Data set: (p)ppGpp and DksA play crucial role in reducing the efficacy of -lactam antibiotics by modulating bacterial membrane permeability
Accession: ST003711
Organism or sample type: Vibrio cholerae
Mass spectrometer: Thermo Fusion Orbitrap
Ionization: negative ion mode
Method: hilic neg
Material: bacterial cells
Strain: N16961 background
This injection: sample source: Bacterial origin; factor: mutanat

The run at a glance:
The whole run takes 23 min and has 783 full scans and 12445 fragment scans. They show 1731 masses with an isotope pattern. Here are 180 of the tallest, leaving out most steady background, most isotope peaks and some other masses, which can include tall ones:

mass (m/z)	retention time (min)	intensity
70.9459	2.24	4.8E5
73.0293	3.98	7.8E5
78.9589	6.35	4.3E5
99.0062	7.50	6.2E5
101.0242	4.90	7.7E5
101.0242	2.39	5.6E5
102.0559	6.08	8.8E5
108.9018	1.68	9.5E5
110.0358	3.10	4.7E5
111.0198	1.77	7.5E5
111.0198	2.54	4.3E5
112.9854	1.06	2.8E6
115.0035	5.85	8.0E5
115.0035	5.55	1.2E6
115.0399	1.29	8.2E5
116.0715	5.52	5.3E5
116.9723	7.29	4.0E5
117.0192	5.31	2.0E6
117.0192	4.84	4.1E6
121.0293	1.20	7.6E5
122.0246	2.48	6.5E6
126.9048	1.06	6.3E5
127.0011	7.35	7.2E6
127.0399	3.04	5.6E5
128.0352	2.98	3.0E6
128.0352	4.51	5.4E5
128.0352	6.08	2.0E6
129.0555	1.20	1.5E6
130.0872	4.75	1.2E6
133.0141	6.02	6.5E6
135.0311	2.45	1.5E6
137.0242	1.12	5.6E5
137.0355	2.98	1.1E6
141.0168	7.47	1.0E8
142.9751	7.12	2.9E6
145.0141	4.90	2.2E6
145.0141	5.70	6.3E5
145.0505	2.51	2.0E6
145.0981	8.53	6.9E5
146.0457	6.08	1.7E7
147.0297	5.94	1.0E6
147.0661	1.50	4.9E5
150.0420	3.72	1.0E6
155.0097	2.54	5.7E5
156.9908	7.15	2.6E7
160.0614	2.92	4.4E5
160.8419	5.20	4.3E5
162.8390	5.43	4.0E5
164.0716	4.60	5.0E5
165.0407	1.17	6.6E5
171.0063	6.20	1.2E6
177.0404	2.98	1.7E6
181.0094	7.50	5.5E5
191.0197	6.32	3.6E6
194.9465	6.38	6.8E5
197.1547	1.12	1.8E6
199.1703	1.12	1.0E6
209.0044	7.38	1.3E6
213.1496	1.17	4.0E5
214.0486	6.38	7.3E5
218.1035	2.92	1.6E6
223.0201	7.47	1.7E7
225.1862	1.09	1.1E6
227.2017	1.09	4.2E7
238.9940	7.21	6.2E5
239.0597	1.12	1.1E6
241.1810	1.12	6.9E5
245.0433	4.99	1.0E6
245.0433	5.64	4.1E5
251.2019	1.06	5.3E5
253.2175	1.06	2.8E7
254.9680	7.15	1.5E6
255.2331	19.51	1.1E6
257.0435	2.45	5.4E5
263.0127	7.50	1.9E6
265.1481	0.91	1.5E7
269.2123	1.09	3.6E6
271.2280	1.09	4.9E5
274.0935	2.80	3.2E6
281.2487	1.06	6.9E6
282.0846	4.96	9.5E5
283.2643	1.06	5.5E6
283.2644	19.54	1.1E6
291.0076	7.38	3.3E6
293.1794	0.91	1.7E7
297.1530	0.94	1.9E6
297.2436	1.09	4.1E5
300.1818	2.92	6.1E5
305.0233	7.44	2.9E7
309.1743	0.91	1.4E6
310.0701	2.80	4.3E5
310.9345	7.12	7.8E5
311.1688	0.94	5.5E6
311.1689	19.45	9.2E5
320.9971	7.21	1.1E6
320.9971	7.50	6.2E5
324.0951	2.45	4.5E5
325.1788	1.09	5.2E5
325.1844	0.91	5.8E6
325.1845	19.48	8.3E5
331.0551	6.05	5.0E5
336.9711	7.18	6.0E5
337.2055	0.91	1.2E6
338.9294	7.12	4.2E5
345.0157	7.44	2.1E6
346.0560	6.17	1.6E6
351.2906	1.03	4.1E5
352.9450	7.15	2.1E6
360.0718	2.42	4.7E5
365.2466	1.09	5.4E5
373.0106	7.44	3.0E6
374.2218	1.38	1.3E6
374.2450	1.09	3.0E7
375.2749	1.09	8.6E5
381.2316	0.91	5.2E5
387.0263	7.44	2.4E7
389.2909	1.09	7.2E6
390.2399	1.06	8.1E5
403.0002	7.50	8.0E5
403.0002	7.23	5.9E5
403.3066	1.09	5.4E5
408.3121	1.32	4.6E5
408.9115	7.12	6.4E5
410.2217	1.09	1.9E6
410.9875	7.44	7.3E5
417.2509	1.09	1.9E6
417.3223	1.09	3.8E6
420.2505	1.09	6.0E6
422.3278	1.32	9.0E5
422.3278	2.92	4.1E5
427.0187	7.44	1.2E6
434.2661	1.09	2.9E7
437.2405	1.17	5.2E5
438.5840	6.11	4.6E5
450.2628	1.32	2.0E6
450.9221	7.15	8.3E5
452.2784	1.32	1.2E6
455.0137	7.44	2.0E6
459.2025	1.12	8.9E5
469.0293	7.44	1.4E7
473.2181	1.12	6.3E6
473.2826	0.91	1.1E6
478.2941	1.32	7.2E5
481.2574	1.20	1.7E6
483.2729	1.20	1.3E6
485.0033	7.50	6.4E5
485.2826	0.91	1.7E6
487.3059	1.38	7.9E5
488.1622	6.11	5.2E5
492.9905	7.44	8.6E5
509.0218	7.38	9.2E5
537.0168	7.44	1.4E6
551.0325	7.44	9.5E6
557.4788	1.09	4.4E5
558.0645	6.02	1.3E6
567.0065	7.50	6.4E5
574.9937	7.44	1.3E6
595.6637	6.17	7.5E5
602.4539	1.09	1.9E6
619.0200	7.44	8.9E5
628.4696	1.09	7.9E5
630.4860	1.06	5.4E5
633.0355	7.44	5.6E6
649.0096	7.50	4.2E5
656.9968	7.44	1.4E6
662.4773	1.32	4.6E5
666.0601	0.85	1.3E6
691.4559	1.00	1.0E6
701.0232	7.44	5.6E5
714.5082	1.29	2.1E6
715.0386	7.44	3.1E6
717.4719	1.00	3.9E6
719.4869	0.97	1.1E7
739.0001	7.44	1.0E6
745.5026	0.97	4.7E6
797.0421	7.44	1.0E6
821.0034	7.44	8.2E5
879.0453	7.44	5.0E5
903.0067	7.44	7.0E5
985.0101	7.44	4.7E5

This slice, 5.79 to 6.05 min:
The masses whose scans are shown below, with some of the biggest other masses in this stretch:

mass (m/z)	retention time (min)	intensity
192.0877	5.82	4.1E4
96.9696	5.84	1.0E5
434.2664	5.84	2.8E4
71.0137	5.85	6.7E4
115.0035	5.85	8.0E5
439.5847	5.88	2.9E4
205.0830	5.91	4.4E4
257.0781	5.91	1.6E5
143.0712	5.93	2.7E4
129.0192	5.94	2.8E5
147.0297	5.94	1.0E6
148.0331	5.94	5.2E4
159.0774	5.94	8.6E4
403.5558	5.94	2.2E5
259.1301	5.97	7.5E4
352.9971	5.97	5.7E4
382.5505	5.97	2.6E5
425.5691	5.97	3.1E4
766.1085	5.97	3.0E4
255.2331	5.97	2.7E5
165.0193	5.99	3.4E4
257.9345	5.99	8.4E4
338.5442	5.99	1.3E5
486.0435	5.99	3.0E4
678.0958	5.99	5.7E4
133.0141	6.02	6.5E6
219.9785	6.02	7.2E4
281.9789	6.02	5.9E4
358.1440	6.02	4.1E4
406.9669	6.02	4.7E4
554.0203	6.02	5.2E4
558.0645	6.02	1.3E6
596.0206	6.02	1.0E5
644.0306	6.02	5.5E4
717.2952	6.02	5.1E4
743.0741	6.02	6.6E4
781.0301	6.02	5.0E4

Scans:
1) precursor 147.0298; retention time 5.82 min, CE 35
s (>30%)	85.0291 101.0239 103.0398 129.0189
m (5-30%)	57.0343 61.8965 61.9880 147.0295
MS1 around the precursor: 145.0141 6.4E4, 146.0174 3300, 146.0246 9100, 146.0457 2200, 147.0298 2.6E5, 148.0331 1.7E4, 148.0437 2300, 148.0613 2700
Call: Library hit: 2-Hydroxyglutaric acid; C5H8O5; [M-H]-; O=C(O)CCC(O)C(=O)O. Could also be 3-Hydroxyglutaric acid (O=C(O)CC(O)CC(=O)O). Compound class: Organic acids and derivatives > Hydroxy acids and derivatives.
Fragment ions: m/z 57.0343 C3H5O- | m/z 85.0291 C4H5O2- | m/z 101.0239 C4H5O3- | m/z 103.0398 C4H7O3- | m/z 129.0189 C5H5O4- | m/z 147.0295 precursor

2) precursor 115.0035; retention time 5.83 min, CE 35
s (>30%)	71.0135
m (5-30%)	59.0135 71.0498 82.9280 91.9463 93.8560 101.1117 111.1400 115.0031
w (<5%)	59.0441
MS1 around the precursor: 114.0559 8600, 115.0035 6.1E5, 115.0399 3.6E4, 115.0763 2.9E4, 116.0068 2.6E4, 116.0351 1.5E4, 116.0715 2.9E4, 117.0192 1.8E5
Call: C4H3O4-; most likely C4H4O4 as [M-H]-. No structure assigned. A better scan would help confirm this. Confidence 0.91.
Fragment ions: m/z 59.0135 C2H3O2- | m/z 71.0135 C3H3O2- | m/z 115.0031 precursor
Chance of each structure for C4H4O4 [M-H]-: 0.29 Fumaric acid, O=C(O)C=CC(=O)O | 0.07 2-oxooxetane-3-carboxylic acid, O=C(O)C1COC1=O | 0.04 3-hydroxy-4-oxobut-2-enoic acid, O=CC(O)=CC(=O)O | 0.60 something else

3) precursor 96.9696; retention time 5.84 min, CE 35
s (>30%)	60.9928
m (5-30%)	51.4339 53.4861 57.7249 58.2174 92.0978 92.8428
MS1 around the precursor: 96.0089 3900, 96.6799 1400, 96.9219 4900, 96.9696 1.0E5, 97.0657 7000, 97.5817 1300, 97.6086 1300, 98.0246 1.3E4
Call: Tentative composition CH2ClO3-. A better scan would help confirm this. Confidence 0.88.
Fragment ions: m/z 60.9928 CHO3-
Chance of each structure: 0.20 Carbonic acid, O=C(O)O as [M+Cl]- | 0.09 chloromethanetriol, OC(O)(O)Cl as [M-H]- | 0.71 something else

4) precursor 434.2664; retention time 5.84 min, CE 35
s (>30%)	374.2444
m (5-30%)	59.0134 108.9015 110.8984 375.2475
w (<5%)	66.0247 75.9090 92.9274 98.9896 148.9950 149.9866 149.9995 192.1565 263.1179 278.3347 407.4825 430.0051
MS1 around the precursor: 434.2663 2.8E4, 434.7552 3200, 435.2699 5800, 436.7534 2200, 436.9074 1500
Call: Precursor loses C2H4O2 to 374.2444. Formula candidates: C23H36N3O5-, score 0.28.

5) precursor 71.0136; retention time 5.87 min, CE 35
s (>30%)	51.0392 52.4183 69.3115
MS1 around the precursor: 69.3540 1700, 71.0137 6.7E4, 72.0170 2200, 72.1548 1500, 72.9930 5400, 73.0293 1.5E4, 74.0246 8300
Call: Elutes with scan 2, whose fragments include this mass, so it may be a piece broken off in the ion source. Without that clue: Tentative composition C3H3O2-. Another ion of the same compound would help confirm this. Some main peaks are unassigned, so the spectrum may be mixed.

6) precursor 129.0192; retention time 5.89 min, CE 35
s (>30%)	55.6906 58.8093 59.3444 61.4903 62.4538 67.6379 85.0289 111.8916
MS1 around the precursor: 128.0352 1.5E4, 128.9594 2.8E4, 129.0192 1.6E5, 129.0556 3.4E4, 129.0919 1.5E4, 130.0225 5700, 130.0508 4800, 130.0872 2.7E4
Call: Elutes with scan 1, whose fragments include this mass, so it may be a piece formed before the scan. Without that clue: Composition C5H5O4-; not identified further. A better scan would help confirm this. Some main peaks are unassigned, so the spectrum may be mixed.

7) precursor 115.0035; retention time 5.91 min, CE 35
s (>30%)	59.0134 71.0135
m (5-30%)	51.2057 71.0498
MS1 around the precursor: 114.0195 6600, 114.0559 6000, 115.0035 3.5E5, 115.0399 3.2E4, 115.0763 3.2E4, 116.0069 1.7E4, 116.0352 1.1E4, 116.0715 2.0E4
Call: [M-H]- of C4H4O4; best candidate, uncertain: Fumaric acid, O=C(O)C=CC(=O)O. Confidence 0.53.
Fragment ions: m/z 59.0134 C2H3O2- | m/z 71.0135 C3H3O2-
Chance of each structure for C4H4O4 [M-H]-: 0.53 Fumaric acid, O=C(O)C=CC(=O)O | 0.47 something else

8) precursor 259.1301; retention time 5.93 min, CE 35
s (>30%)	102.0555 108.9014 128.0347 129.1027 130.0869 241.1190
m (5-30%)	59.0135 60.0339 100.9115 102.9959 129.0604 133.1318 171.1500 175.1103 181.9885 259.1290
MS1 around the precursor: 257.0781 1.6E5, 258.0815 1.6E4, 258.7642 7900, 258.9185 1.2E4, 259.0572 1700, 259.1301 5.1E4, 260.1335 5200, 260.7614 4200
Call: Composition C11H19N2O5-; not identified further. Confidence 0.94.
Fragment ions: m/z 59.0135 C2H3O2- | m/z 102.0555 C4H8NO2- | m/z 128.0347 C5H6NO3- | m/z 129.1027 C6H13N2O- | m/z 130.0869 C6H12NO2- | m/z 171.1500 C9H19N2O- | m/z 241.1190 C11H17N2O4- | m/z 259.1290 precursor

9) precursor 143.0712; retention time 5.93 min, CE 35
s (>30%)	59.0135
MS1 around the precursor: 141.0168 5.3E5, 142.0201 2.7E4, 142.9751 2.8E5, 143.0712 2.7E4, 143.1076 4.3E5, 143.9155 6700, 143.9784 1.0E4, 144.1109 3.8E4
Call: C7H11O3-; most likely C7H12O3 as [M-H]-. No structure assigned. Confidence 0.88. The spectrum may be mixed.
Fragment ions: m/z 59.0135 C2H3O2-

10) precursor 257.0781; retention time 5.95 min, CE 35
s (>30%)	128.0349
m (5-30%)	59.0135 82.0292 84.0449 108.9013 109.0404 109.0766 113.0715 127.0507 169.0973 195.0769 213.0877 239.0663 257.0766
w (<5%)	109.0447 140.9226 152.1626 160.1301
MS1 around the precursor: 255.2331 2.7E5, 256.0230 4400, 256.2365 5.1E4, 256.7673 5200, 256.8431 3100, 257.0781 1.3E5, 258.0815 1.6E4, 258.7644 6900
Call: Composition C10H13N2O6-; not identified further. Confidence 1.00. Class: Carboxylic acids and derivatives.
Fragment ions: m/z 59.0135 C2H3O2- | m/z 82.0292 C4H4NO- | m/z 84.0449 C4H6NO- | m/z 109.0404 C5H5N2O- | m/z 109.0766 C6H9N2- | m/z 113.0715 C5H9N2O- | m/z 127.0507 C5H7N2O2- | m/z 128.0349 C5H6NO3- | m/z 169.0973 C8H13N2O2- | m/z 195.0769 C9H11N2O3- | m/z 213.0877 C9H13N2O4- | m/z 239.0663 C10H11N2O5- | m/z 257.0766 precursor

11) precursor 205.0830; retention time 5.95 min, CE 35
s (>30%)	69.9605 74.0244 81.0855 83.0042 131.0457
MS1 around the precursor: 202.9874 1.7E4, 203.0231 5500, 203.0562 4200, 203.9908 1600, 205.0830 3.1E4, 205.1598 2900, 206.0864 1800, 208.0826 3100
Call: Composition C7H13N2O5-; not identified further. Confidence 0.94.
Fragment ions: m/z 74.0244 C2H4NO2- | m/z 131.0457 C4H7N2O3-

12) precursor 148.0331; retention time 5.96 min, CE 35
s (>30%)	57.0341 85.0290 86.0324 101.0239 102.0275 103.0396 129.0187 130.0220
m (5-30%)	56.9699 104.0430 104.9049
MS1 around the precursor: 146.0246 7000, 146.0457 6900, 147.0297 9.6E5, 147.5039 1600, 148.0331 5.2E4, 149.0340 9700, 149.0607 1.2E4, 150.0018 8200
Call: Composition C5H7O5-; not identified further. The selected precursor is its M+1 isotope peak. Confidence 0.94.

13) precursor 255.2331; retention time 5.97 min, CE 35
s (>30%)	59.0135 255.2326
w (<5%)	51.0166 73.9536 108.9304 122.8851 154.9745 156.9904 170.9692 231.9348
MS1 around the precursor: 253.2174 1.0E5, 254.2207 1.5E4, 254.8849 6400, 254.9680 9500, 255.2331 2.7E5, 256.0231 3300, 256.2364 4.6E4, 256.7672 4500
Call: C16H31O2-; most likely C16H32O2 as [M-H]-. No structure assigned. Confidence 0.92.
Fragment ions: m/z 59.0135 C2H3O2- | m/z 255.2326 precursor

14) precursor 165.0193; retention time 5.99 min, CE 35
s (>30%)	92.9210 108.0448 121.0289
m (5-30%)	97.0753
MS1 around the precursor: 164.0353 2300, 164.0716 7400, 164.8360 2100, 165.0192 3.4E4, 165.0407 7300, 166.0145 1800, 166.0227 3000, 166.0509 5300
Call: C8H5O4-; most likely C8H6O4 as [M-H]-. No structure assigned. Confidence 0.91.
Fragment ions: m/z 121.0289 C7H5O2-

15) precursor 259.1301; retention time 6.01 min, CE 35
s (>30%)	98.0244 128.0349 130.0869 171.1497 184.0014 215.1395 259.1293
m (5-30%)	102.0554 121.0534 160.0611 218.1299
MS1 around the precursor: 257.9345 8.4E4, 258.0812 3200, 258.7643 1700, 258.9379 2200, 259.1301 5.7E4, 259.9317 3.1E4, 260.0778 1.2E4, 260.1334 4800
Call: C11H19N2O5-; most likely C11H20N2O5 as [M-H]-. No structure assigned. Confidence 0.96.
Fragment ions: m/z 98.0244 C4H4NO2- | m/z 102.0554 C4H8NO2- | m/z 121.0534 C7H7NO-• | m/z 128.0349 C5H6NO3- | m/z 130.0869 C6H12NO2- | m/z 160.0611 C6H10NO4- | m/z 171.1497 C9H19N2O- | m/z 215.1395 C10H19N2O3- | m/z 259.1293 precursor
Chance of each structure for C11H20N2O5 [M-H]-: 0.06 Isoleucylglutamate, CCC(C)C(N)C(=O)NC(CCC(=O)O)C(=O)O | 0.05 Leu-Glu, CC(C)CC(N)C(=O)NC(CCC(=O)O)C(=O)O | 0.89 something else

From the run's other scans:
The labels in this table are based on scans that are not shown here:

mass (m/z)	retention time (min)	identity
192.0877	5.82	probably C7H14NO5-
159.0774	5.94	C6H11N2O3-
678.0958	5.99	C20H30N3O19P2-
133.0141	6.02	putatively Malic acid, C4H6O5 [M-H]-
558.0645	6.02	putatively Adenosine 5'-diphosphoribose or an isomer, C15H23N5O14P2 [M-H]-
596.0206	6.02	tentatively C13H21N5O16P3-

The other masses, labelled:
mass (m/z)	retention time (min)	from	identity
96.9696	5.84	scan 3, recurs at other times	tentatively CH2ClO3- (perhaps background, or a peak's tail)
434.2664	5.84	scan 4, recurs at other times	no label (perhaps background, or a peak's tail)
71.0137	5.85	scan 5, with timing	C3H3O2-, probably an in-source fragment of the molecule that gives 115.0035 (tentatively Fumaric acid)
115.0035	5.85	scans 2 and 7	tentatively Fumaric acid, C4H4O4 [M-H]-
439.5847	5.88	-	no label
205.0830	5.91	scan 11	C7H13N2O5-
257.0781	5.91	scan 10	C10H13N2O6-
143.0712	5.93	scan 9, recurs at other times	probably C7H12O3 [M-H]- (the spectrum may be mixed) (perhaps background, or a peak's tail)
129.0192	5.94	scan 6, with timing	C5H5O4-, probably an in-source fragment of the molecule that gives 147.0297 (putatively 2-Hydroxyglutaric acid or an isomer)
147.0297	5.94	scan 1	putatively 2-Hydroxyglutaric acid or an isomer, C5H8O5 [M-H]-
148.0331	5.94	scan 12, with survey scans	probably an isotope peak of 147.0297
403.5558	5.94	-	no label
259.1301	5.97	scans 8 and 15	probably C11H20N2O5 [M-H]-
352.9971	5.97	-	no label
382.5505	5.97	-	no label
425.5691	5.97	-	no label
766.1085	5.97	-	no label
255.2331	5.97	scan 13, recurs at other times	probably C16H32O2 [M-H]- (perhaps background, or a peak's tail)
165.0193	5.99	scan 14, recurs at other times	probably C8H6O4 [M-H]- (perhaps background, or a peak's tail)
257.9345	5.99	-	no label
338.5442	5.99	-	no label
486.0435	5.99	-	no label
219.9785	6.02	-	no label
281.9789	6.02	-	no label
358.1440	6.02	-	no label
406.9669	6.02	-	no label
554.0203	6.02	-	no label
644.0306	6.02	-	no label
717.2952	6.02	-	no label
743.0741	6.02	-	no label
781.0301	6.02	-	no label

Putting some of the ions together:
- At 5.85 min, 2 masses probably come from one molecule, tentatively Fumaric acid (C4H4O4): 115.0035 [M-H]- and 71.0137 fragment.
- At 5.94 min, 2 masses probably come from one molecule, putatively 2-Hydroxyglutaric acid or an isomer (C5H8O5): 147.0297 [M-H]- and 129.0192 fragment.